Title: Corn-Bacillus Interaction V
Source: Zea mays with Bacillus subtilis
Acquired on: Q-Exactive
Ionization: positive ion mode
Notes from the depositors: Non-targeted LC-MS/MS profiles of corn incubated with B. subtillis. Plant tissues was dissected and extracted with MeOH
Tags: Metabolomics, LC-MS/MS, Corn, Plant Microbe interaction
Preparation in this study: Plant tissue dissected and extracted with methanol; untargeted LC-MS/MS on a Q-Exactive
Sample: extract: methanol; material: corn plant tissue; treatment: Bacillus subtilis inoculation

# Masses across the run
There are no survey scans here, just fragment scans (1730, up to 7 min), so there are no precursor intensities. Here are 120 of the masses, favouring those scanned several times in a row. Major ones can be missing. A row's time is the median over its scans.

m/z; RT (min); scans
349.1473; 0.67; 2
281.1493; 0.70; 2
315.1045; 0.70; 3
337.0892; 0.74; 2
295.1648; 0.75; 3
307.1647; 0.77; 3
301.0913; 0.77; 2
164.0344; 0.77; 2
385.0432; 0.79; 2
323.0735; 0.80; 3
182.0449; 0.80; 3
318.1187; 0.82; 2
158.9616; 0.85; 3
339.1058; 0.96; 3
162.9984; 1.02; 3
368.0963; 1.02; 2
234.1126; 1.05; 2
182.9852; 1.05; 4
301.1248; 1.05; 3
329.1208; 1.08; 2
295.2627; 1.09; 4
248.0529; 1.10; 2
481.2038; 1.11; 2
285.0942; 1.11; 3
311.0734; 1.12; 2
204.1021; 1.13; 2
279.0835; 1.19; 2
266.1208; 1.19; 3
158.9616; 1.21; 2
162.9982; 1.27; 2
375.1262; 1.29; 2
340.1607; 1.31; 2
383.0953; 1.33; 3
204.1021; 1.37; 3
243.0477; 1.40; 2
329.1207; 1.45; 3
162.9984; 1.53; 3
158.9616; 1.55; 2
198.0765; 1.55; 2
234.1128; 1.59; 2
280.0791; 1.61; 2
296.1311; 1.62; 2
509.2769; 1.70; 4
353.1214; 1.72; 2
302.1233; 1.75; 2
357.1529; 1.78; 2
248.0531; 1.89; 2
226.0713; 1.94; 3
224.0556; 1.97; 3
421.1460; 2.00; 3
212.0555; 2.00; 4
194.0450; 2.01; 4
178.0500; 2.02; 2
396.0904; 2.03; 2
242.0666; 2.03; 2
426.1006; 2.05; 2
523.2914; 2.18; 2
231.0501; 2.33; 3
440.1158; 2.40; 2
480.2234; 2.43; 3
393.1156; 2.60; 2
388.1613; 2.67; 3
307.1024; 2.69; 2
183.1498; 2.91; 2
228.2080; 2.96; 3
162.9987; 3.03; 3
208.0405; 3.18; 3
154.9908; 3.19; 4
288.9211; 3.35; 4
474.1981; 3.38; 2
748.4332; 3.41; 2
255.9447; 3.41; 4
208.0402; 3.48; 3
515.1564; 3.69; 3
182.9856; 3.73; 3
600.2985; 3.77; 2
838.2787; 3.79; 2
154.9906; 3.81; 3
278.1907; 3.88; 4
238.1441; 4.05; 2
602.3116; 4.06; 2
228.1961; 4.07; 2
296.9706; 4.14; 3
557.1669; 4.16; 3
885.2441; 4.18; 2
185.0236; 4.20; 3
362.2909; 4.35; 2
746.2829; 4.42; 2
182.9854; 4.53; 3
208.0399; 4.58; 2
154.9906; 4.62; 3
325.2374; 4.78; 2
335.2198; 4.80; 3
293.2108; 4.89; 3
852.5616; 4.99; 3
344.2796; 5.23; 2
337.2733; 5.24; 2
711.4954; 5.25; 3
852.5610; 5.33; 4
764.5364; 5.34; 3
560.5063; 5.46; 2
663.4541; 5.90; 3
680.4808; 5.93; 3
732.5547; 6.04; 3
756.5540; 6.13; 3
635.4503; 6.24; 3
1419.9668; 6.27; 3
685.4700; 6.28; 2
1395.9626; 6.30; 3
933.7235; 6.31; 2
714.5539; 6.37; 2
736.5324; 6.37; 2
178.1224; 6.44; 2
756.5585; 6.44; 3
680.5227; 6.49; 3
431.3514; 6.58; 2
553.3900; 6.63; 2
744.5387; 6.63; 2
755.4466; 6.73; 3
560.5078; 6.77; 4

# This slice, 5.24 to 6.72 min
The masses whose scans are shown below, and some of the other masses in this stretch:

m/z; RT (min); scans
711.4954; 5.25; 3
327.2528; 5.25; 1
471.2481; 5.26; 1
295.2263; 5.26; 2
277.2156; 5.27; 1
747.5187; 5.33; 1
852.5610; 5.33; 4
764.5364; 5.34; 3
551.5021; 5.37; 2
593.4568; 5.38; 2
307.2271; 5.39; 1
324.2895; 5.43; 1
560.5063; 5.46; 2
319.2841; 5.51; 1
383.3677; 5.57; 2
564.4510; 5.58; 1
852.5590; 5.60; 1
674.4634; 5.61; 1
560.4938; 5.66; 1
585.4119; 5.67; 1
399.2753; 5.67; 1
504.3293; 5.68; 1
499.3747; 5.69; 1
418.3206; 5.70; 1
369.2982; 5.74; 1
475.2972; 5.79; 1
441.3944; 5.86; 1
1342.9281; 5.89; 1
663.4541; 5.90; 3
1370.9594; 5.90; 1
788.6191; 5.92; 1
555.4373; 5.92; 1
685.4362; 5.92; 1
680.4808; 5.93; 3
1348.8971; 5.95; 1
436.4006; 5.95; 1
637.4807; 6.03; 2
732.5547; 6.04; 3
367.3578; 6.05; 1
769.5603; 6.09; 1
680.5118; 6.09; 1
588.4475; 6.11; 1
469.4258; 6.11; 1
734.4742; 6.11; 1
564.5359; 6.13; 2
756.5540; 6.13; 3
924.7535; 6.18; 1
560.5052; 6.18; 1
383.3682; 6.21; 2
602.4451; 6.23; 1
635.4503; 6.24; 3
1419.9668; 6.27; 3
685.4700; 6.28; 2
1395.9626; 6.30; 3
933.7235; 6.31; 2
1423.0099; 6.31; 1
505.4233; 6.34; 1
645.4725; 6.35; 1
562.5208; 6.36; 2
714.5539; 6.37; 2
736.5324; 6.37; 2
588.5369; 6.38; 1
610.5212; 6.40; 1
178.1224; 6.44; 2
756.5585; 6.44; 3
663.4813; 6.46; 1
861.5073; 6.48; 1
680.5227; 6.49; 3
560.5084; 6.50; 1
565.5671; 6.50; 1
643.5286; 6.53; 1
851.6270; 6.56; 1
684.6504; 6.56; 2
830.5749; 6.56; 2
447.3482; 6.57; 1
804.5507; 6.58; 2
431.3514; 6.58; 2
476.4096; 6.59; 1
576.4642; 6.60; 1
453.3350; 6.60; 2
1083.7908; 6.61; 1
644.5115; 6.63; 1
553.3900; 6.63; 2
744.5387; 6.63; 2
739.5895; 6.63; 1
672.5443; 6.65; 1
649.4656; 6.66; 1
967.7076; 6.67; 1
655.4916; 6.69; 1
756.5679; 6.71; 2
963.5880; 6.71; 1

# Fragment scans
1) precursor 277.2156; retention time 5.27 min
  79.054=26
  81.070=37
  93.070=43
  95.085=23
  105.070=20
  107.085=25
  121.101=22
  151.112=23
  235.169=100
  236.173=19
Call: Tentative: FA 18:4 (C18H28O2, [M+H]+).
Assigned peaks:
79.054 C6H7+
81.070 C6H9+
93.070 C7H9+
95.085 C7H11+
105.070 C8H9+
107.085 C8H11+
121.101 C9H13+
151.112 C10H15O+
235.169 C15H23O2+ (loss of C3H6)

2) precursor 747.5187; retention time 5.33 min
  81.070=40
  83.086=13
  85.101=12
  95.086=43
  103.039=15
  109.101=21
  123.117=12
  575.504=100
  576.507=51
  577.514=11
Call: Likely formula C40H75O10P ([M+H]+, ion C40H76O10P+).
Assigned peaks:
81.070 C6H9+
83.086 C6H11+
85.101 C6H13+
95.086 C7H11+
103.039 C4H7O3+
109.101 C8H13+
123.117 C9H15+
575.504 C37H67O4+

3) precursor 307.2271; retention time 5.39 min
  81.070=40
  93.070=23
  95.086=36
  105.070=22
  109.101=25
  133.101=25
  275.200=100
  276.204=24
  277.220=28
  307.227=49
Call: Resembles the [M+H]+ spectrum of 8-[3-oxo-2-[(E)-pent-2-enyl]cyclopenten-1-yl]octanoic acid (CCC=CCC1=C(CCCCCCCC(=O)O)CCC1=O, m/z 293.2111); the precursor differs by +CH2. That gives C19H30O3 ([M+H]+). Probably one more CH2 (methylated form or homolog); the site is not known. The link is tentative.
Assigned peaks:
81.070 C6H9+
93.070 C7H9+
95.086 C7H11+
105.070 C8H9+
109.101 C8H13+
133.101 C10H13+
275.200 C18H27O2+ (loss of CH4O)
307.227 C19H31O3+ (precursor)

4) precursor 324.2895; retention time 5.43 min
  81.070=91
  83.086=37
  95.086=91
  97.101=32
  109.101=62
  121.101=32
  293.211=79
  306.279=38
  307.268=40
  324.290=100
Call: Ion formula C20H38NO2+; adduct and structure open. May be an in-source fragment.
Assigned peaks:
81.070 C6H9+
83.086 C6H11+
95.086 C7H11+
97.101 C7H13+
109.101 C8H13+
121.101 C9H13+
306.279 C20H36NO+ (loss of H2O)
324.290 C20H38NO2+ (precursor)

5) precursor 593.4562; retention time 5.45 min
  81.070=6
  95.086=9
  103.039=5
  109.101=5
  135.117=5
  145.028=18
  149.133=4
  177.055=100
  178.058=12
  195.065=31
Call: Ion formula C39H61O4+; adduct and structure open. Likely class: Steroids and steroid derivatives.
Assigned peaks:
81.070 C6H9+
95.086 C7H11+
103.039 C4H7O3+
109.101 C8H13+
135.117 C10H15+
145.028 C9H5O2+
149.133 C11H17+
177.055 C10H9O3+
195.065 C10H11O4+

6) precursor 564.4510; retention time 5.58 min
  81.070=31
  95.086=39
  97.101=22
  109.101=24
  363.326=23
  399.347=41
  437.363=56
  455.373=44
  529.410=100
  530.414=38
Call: Ion formula C30H62NO8+; adduct and structure open.
Assigned peaks:
81.070 C6H9+
95.086 C7H11+
97.101 C7H13+
109.101 C8H13+
399.347 C24H47O4+
437.363 C27H49O4+
455.373 C27H51O5+
529.410 C30H57O7+ (loss of H2O + NH3)

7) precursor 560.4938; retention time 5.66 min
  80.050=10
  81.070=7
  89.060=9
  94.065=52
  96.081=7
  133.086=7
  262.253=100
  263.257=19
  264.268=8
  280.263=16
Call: Small ions: 133.086 C6H13O3+, 96.081 C6H10N+, 94.065 C6H8N+, 89.060 C4H9O2+, 81.070 C6H9+.

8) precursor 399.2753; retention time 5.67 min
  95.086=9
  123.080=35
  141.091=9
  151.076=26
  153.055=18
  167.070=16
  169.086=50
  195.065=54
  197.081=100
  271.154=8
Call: Likely formula C22H38O6 ([M+H]+, ion C22H39O6+).
Assigned peaks:
95.086 C7H11+
123.080 C8H11O+
141.091 C8H13O2+
151.076 C9H11O2+
153.055 C8H9O3+
167.070 C9H11O3+
169.086 C9H13O3+
195.065 C10H11O4+
197.081 C10H13O4+
271.154 C14H23O5+

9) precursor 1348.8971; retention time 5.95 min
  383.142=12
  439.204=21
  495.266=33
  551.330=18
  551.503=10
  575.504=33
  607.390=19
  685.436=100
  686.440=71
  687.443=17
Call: Not annotated.

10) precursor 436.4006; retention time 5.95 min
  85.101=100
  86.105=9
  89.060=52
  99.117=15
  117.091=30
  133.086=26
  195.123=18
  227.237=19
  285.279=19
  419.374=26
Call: Likely formula C24H50O5 ([M+NH4]+, ion C24H54NO5+).
Possible structures for C24H50O5 [M+NH4]+ (probability):
43% 2-[2-[2-(2-hexadecoxyethoxy)ethoxy]ethoxy]ethanol, CCCCCCCCCCCCCCCCOCCOCCOCCOCCO
8% CCCCCCCCCCCCOCC(C)OCC(C)OCC(C)OCC(C)O
3% CCCCCCCCCCCCCCCOCC(C)OCCOCCOCCO (in silico)
46% not listed
Assigned peaks:
85.101 C6H13+
99.117 C7H15+
117.091 C6H13O2+
195.123 C8H19O5+
227.237 C15H31O+
419.374 C24H51O5+ (loss of NH3)

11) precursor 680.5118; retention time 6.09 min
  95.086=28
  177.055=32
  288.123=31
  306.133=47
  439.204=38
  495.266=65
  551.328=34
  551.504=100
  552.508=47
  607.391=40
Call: Ion formula probably C39H70NO8+. This scan alone may not settle the call.

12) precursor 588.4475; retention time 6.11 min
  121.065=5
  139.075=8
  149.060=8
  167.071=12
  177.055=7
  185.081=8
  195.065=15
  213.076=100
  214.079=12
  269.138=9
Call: Likely formula C32H58O8 ([M+NH4]+, ion C32H62NO8+).
Possible structures for C32H58O8 [M+NH4]+ (probability):
27% tris(2-ethylhexyl) 2-acetyloxypropane-1,2,3-tricarboxylate, CCCCC(CC)COC(=O)CC(CC(=O)OCC(CC)CCCC)(OC(C)=O)C(=O)OCC(CC)CCCC
73% not listed
Assigned peaks:
121.065 C8H9O+
139.075 C8H11O2+
149.060 C9H9O2+
167.071 C9H11O3+
177.055 C10H9O3+
185.081 C9H13O4+
195.065 C10H11O4+
213.076 C10H13O5+
269.138 C14H21O5+

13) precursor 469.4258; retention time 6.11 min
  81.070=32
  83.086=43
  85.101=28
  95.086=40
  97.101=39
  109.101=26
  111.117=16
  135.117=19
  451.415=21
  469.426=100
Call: A weak lead: MG 26:1, C29H56O4, [M+H]+.
Assigned peaks:
81.070 C6H9+
83.086 C6H11+
85.101 C6H13+
95.086 C7H11+
97.101 C7H13+
109.101 C8H13+
111.117 C8H15+
135.117 C10H15+
451.415 C29H55O3+ (loss of H2O)
469.426 C29H57O4+ (precursor)

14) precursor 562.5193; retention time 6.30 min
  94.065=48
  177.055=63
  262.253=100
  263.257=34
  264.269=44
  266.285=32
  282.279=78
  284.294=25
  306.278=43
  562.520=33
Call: Lipid: Cer 36:3;O2 (C36H67NO3, [M+H]+).
Assigned peaks:
94.065 C6H8N+
262.253 C18H32N+
264.269 C18H34N+
266.285 C18H36N+
282.279 C18H36NO+
284.294 C18H38NO+
306.278 C20H36NO+
562.520 C36H68NO3+ (precursor)

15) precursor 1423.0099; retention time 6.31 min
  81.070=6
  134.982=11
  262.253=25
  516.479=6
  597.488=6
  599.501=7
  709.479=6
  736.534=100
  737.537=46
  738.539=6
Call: Small ions: 81.070 C6H9+.

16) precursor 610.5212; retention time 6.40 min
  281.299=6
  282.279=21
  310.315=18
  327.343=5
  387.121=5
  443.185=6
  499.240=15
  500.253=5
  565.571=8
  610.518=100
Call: Ion formula probably C38H69NNaO3+. Another ion of the same compound would help confirm this.

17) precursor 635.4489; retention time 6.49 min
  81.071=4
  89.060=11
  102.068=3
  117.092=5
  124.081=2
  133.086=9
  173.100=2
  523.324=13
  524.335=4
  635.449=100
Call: Likely formula C35H64O8 ([M+Na]+, ion C35H64NaO8+). This scan alone may not settle the call.
Assigned peaks:
81.071 C6H9+
523.324 C27H48NaO8+
635.449 C35H64NaO8+ (precursor)

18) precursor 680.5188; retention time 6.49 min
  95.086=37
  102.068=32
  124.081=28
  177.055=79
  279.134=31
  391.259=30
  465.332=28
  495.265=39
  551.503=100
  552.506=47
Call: [M+NH4]+ of C36H71O8P; a weak lead is CCCCCCCCCCCCCCCC(=O)OCC(COP(=O)(O)OC)OC(=O)CCCCCCCCCCCCCCC or something close to it. This scan alone may not settle the call.
Possible structures for C36H71O8P [M+NH4]+ (probability):
33% CCCCCCCCCCCCCCCC(=O)OCC(COP(=O)(O)OC)OC(=O)CCCCCCCCCCCCCCC
67% not listed
Assigned peaks:
95.086 C7H11+
177.055 C10H9O3+
391.259 C20H40O5P+
465.332 C24H50O6P+
551.503 C35H67O4+

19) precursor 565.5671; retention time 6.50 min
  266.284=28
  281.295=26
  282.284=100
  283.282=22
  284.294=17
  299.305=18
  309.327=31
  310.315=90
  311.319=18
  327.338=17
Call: Ion formula C36H73N2O2+; adduct and structure open. Much of the strong signal is not assigned to this ion.

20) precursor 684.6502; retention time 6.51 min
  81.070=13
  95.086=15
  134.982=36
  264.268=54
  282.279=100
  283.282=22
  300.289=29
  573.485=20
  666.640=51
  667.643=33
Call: Likely formula C42H85NO5 ([M+H]+, ion C42H86NO5+).
Assigned peaks:
81.070 C6H9+
95.086 C7H11+
264.268 C18H34N+
282.279 C18H36NO+
300.289 C18H38NO2+
666.640 C42H84NO4+ (loss of H2O)

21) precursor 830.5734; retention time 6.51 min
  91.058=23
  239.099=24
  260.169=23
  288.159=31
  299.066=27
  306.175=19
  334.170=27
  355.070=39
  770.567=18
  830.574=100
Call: Unknown.

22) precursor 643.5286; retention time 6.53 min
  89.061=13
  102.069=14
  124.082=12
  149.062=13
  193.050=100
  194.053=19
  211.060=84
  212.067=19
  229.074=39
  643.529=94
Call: Not annotated.

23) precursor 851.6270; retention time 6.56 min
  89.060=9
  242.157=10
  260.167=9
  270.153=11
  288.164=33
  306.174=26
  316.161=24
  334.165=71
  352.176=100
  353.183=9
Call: Small ions: 89.060 C4H9O2+.

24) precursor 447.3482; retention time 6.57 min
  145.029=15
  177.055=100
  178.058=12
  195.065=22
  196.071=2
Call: [M+H]+ of C28H46O4; a weak lead is octadecyl (E)-3-(4-hydroxy-3-methoxyphenyl)prop-2-enoate, CCCCCCCCCCCCCCCCCCOC(=O)C=Cc1ccc(O)c(OC)c1 or something close to it.
Assigned peaks:
145.029 C9H5O2+
177.055 C10H9O3+
195.065 C10H11O4+

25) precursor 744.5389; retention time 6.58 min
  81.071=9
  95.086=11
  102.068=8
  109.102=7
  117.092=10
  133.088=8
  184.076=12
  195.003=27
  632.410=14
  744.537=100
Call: Small ions: 109.102 C8H13+, 95.086 C7H11+.

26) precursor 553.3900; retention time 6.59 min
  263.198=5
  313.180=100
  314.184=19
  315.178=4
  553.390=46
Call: Likely formula C30H58O5S ([M+Na]+, ion C30H58NaO5S+).
Possible structures for C30H58O5S [M+Na]+ (probability):
37% Didodecyl 3,3'-sulphinylbispropionate, CCCCCCCCCCCCOC(=O)CC[S+]([O-])CCC(=O)OCCCCCCCCCCCC
63% not listed
Assigned peaks:
263.198 C15H28NaO2+
313.180 C15H30NaO3S+
553.390 C30H58NaO5S+ (precursor)

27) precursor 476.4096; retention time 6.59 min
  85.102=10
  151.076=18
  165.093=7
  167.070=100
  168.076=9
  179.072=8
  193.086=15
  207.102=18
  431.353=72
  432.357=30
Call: Ion formula probably C30H54NO3+. The call may need more than this one scan.
Assigned peaks:
85.102 C6H13+
151.076 C9H11O2+
167.070 C9H11O3+
193.086 C11H13O3+
207.102 C12H15O3+
431.353 C28H47O3+ (loss of C2H7N)

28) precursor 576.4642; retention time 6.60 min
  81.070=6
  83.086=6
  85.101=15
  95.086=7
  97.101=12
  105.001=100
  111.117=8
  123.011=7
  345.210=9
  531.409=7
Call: Likely formula C32H62O5S ([M+NH4]+, ion C32H66NO5S+). Likely class: Carboxylic acids and derivatives.
Possible structures for C32H62O5S [M+NH4]+ (probability):
19% CCCCCCCCCCCCCCOC(=O)CCS(=O)CCC(=O)OCCCCCCCCCCCC (in silico)
81% not listed
Assigned peaks:
81.070 C6H9+
83.086 C6H11+
85.101 C6H13+
95.086 C7H11+
97.101 C7H13+
105.001 C3H5O2S+
111.117 C8H15+
123.011 C3H7O3S+
531.409 C30H59O5S+ (loss of C2H7N)

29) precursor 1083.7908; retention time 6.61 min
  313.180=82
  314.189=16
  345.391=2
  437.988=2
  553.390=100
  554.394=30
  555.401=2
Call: Elutes with scan 26, and together they fit one molecule, C30H58O5S, as [M+Na]+ there and [2M+Na]+ here. That would make the ion C60H116NaO10S2+.

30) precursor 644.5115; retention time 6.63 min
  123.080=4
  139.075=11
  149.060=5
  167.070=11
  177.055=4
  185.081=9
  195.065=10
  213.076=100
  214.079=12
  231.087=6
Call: Likely formula C36H66O8 ([M+NH4]+, ion C36H70NO8+).
Assigned peaks:
139.075 C8H11O2+
149.060 C9H9O2+
167.070 C9H11O3+
185.081 C9H13O4+
195.065 C10H11O4+
213.076 C10H13O5+
231.087 C10H15O6+

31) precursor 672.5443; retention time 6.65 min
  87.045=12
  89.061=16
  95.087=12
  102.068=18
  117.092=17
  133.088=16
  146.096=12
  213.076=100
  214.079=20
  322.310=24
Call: Small ions: 146.096 C10H12N+, 87.045 C4H7O2+.

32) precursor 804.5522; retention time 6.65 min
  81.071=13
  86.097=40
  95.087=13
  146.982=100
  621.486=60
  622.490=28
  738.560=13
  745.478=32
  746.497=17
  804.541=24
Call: A weak lead: PC 36:4, C44H80NO8P, [M+Na]+. This scan alone may not settle the call.
Assigned peaks:
81.071 C6H9+
86.097 C5H12N+
95.087 C7H11+
146.982 C2H5NaO4P+
745.478 C41H71NaO8P+ (loss of C3H9N)

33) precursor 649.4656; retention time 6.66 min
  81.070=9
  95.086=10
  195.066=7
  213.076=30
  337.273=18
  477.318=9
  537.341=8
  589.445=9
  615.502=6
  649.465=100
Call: Comes out with scan 30, and together they fit one molecule, C36H66O8, as [M+NH4]+ there and [M+Na]+ here. The ion is then C36H66NaO8+.
Assigned peaks:
81.070 C6H9+
95.086 C7H11+
195.066 C10H11O4+
213.076 C10H13O5+
337.273 C21H37O3+
477.318 C26H46NaO6+
537.341 C28H50NaO8+
589.445 C34H62NaO6+ (loss of C2H4O2)
649.465 C36H66NaO8+ (precursor)

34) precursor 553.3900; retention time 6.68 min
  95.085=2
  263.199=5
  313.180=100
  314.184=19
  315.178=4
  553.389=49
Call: Likely formula C30H58O5S ([M+Na]+, ion C30H58NaO5S+).
Possible structures for C30H58O5S [M+Na]+ (probability):
37% Didodecyl 3,3'-sulphinylbispropionate, CCCCCCCCCCCCOC(=O)CC[S+]([O-])CCC(=O)OCCCCCCCCCCCC
63% not listed
Assigned peaks:
263.199 C15H28NaO2+
313.180 C15H30NaO3S+
553.389 C30H58NaO5S+ (precursor)

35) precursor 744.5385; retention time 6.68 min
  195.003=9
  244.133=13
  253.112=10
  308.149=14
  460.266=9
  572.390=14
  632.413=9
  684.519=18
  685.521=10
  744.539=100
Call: Precursor loses C2H4O2 to 684.519.

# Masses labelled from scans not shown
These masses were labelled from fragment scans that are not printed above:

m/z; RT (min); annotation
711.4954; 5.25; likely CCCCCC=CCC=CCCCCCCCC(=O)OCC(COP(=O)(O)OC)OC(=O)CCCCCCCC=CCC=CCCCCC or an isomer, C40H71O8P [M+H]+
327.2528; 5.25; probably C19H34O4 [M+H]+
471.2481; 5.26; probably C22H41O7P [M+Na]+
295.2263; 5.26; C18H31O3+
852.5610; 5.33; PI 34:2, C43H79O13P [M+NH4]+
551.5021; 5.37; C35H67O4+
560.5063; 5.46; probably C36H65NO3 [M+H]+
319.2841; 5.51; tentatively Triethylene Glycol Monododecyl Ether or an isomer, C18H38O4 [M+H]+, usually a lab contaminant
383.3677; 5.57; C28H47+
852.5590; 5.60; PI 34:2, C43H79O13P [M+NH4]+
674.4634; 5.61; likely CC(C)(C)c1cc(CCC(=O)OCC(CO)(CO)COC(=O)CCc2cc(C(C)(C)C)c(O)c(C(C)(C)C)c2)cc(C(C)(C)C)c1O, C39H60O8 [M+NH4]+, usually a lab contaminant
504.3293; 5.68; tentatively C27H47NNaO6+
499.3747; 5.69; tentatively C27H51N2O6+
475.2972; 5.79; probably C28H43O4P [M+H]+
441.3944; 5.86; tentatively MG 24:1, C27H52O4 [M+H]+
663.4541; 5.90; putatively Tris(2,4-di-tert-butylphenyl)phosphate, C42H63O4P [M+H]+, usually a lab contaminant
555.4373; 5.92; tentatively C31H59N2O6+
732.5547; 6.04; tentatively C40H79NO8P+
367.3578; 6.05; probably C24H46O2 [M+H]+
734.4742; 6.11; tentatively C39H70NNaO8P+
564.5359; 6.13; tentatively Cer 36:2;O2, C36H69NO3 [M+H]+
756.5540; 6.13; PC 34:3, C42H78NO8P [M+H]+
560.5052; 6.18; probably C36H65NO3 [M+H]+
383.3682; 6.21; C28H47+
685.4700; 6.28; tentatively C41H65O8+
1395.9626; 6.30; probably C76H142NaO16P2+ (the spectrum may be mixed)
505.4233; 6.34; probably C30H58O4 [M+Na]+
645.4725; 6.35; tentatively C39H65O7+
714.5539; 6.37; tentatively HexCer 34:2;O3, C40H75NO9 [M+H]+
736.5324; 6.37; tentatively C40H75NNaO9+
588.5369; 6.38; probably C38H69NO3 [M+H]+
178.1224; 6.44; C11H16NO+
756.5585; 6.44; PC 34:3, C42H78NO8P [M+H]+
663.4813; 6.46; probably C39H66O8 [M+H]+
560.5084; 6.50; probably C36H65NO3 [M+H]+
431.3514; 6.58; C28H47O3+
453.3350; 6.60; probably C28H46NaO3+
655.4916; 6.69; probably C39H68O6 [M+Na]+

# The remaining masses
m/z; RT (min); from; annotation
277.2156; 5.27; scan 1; tentatively FA 18:4 or an isomer, C18H28O2 [M+H]+
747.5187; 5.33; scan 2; probably C40H75O10P [M+H]+
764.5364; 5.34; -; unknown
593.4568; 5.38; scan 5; C39H61O4+
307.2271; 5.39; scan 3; probably C19H30O3 [M+H]+
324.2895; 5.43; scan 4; C20H38NO2+
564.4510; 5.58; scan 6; C30H62NO8+
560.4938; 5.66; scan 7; unknown
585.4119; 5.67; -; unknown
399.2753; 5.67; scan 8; probably C22H38O6 [M+H]+
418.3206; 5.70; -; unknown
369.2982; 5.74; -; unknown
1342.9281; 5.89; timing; probably [2M+NH4]+ of the molecule that gives 663.4541 (putatively Tris(2,4-di-tert-butylphenyl)phosphate), usually a lab contaminant
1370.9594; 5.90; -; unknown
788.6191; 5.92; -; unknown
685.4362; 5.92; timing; probably [M+Na]+ of the molecule that gives 663.4541 (putatively Tris(2,4-di-tert-butylphenyl)phosphate), usually a lab contaminant
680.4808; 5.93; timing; probably [M+NH4]+ of the molecule that gives 663.4541 (putatively Tris(2,4-di-tert-butylphenyl)phosphate), usually a lab contaminant
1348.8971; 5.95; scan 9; unknown
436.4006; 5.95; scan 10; probably C24H50O5 [M+NH4]+
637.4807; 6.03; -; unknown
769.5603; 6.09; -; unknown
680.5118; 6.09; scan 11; tentatively C39H70NO8+
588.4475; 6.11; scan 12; probably C32H58O8 [M+NH4]+
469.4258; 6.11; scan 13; tentatively MG 26:1, C29H56O4 [M+H]+
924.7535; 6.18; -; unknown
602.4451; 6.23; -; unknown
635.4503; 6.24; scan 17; probably C35H64O8 [M+Na]+
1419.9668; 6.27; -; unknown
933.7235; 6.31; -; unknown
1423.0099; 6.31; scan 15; unknown
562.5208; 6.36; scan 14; Cer 36:3;O2, C36H67NO3 [M+H]+
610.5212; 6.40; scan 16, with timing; probably [M+Na]+ of the molecule that gives 588.5369 (C38H69NO3)
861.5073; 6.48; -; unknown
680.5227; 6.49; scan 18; tentatively CCCCCCCCCCCCCCCC(=O)OCC(COP(=O)(O)OC)OC(=O)CCCCCCCCCCCCCCC or an isomer, C36H71O8P [M+NH4]+
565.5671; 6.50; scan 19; probably C36H73N2O2+ (the spectrum may be mixed)
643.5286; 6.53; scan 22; unknown
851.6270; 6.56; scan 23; unknown
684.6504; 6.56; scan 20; probably C42H85NO5 [M+H]+
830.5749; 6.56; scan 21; unknown
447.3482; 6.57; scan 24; tentatively octadecyl (E)-3-(4-hydroxy-3-methoxyphenyl)prop-2-enoate or an isomer, C28H46O4 [M+H]+
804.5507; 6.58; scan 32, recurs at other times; tentatively PC 36:4, C44H80NO8P [M+Na]+ (perhaps background, or a peak's tail)
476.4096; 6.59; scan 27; tentatively C30H54NO3+
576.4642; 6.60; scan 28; probably C32H62O5S [M+NH4]+
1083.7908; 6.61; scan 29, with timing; probably [2M+Na]+ of the molecule that gives 553.3900 (C30H58O5S)
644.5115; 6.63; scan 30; probably C36H66O8 [M+NH4]+
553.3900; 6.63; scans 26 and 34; probably C30H58O5S [M+Na]+
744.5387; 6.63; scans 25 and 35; unknown
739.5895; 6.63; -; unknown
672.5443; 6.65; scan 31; unknown
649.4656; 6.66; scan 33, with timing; probably [M+Na]+ of the molecule that gives 644.5115 (C36H66O8)
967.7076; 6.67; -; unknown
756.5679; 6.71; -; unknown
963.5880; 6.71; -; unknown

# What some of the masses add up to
- At 5.90 min, 4 masses probably come from one molecule, putatively Tris(2,4-di-tert-butylphenyl)phosphate (C42H63O4P), usually a lab contaminant: 663.4541 [M+H]+, 685.4362 [M+Na]+, 680.4808 [M+NH4]+ and 1342.9281 [2M+NH4]+.
- At 6.38 min, 2 masses probably come from one molecule, C38H69NO3: 588.5369 [M+H]+ and 610.5212 [M+Na]+.
- At 6.63 min, 2 masses probably come from one molecule, C36H66O8: 644.5115 [M+NH4]+ and 649.4656 [M+Na]+.
- At 6.63 min, 2 masses probably come from one molecule, C30H58O5S: 553.3900 [M+Na]+ and 1083.7908 [2M+Na]+.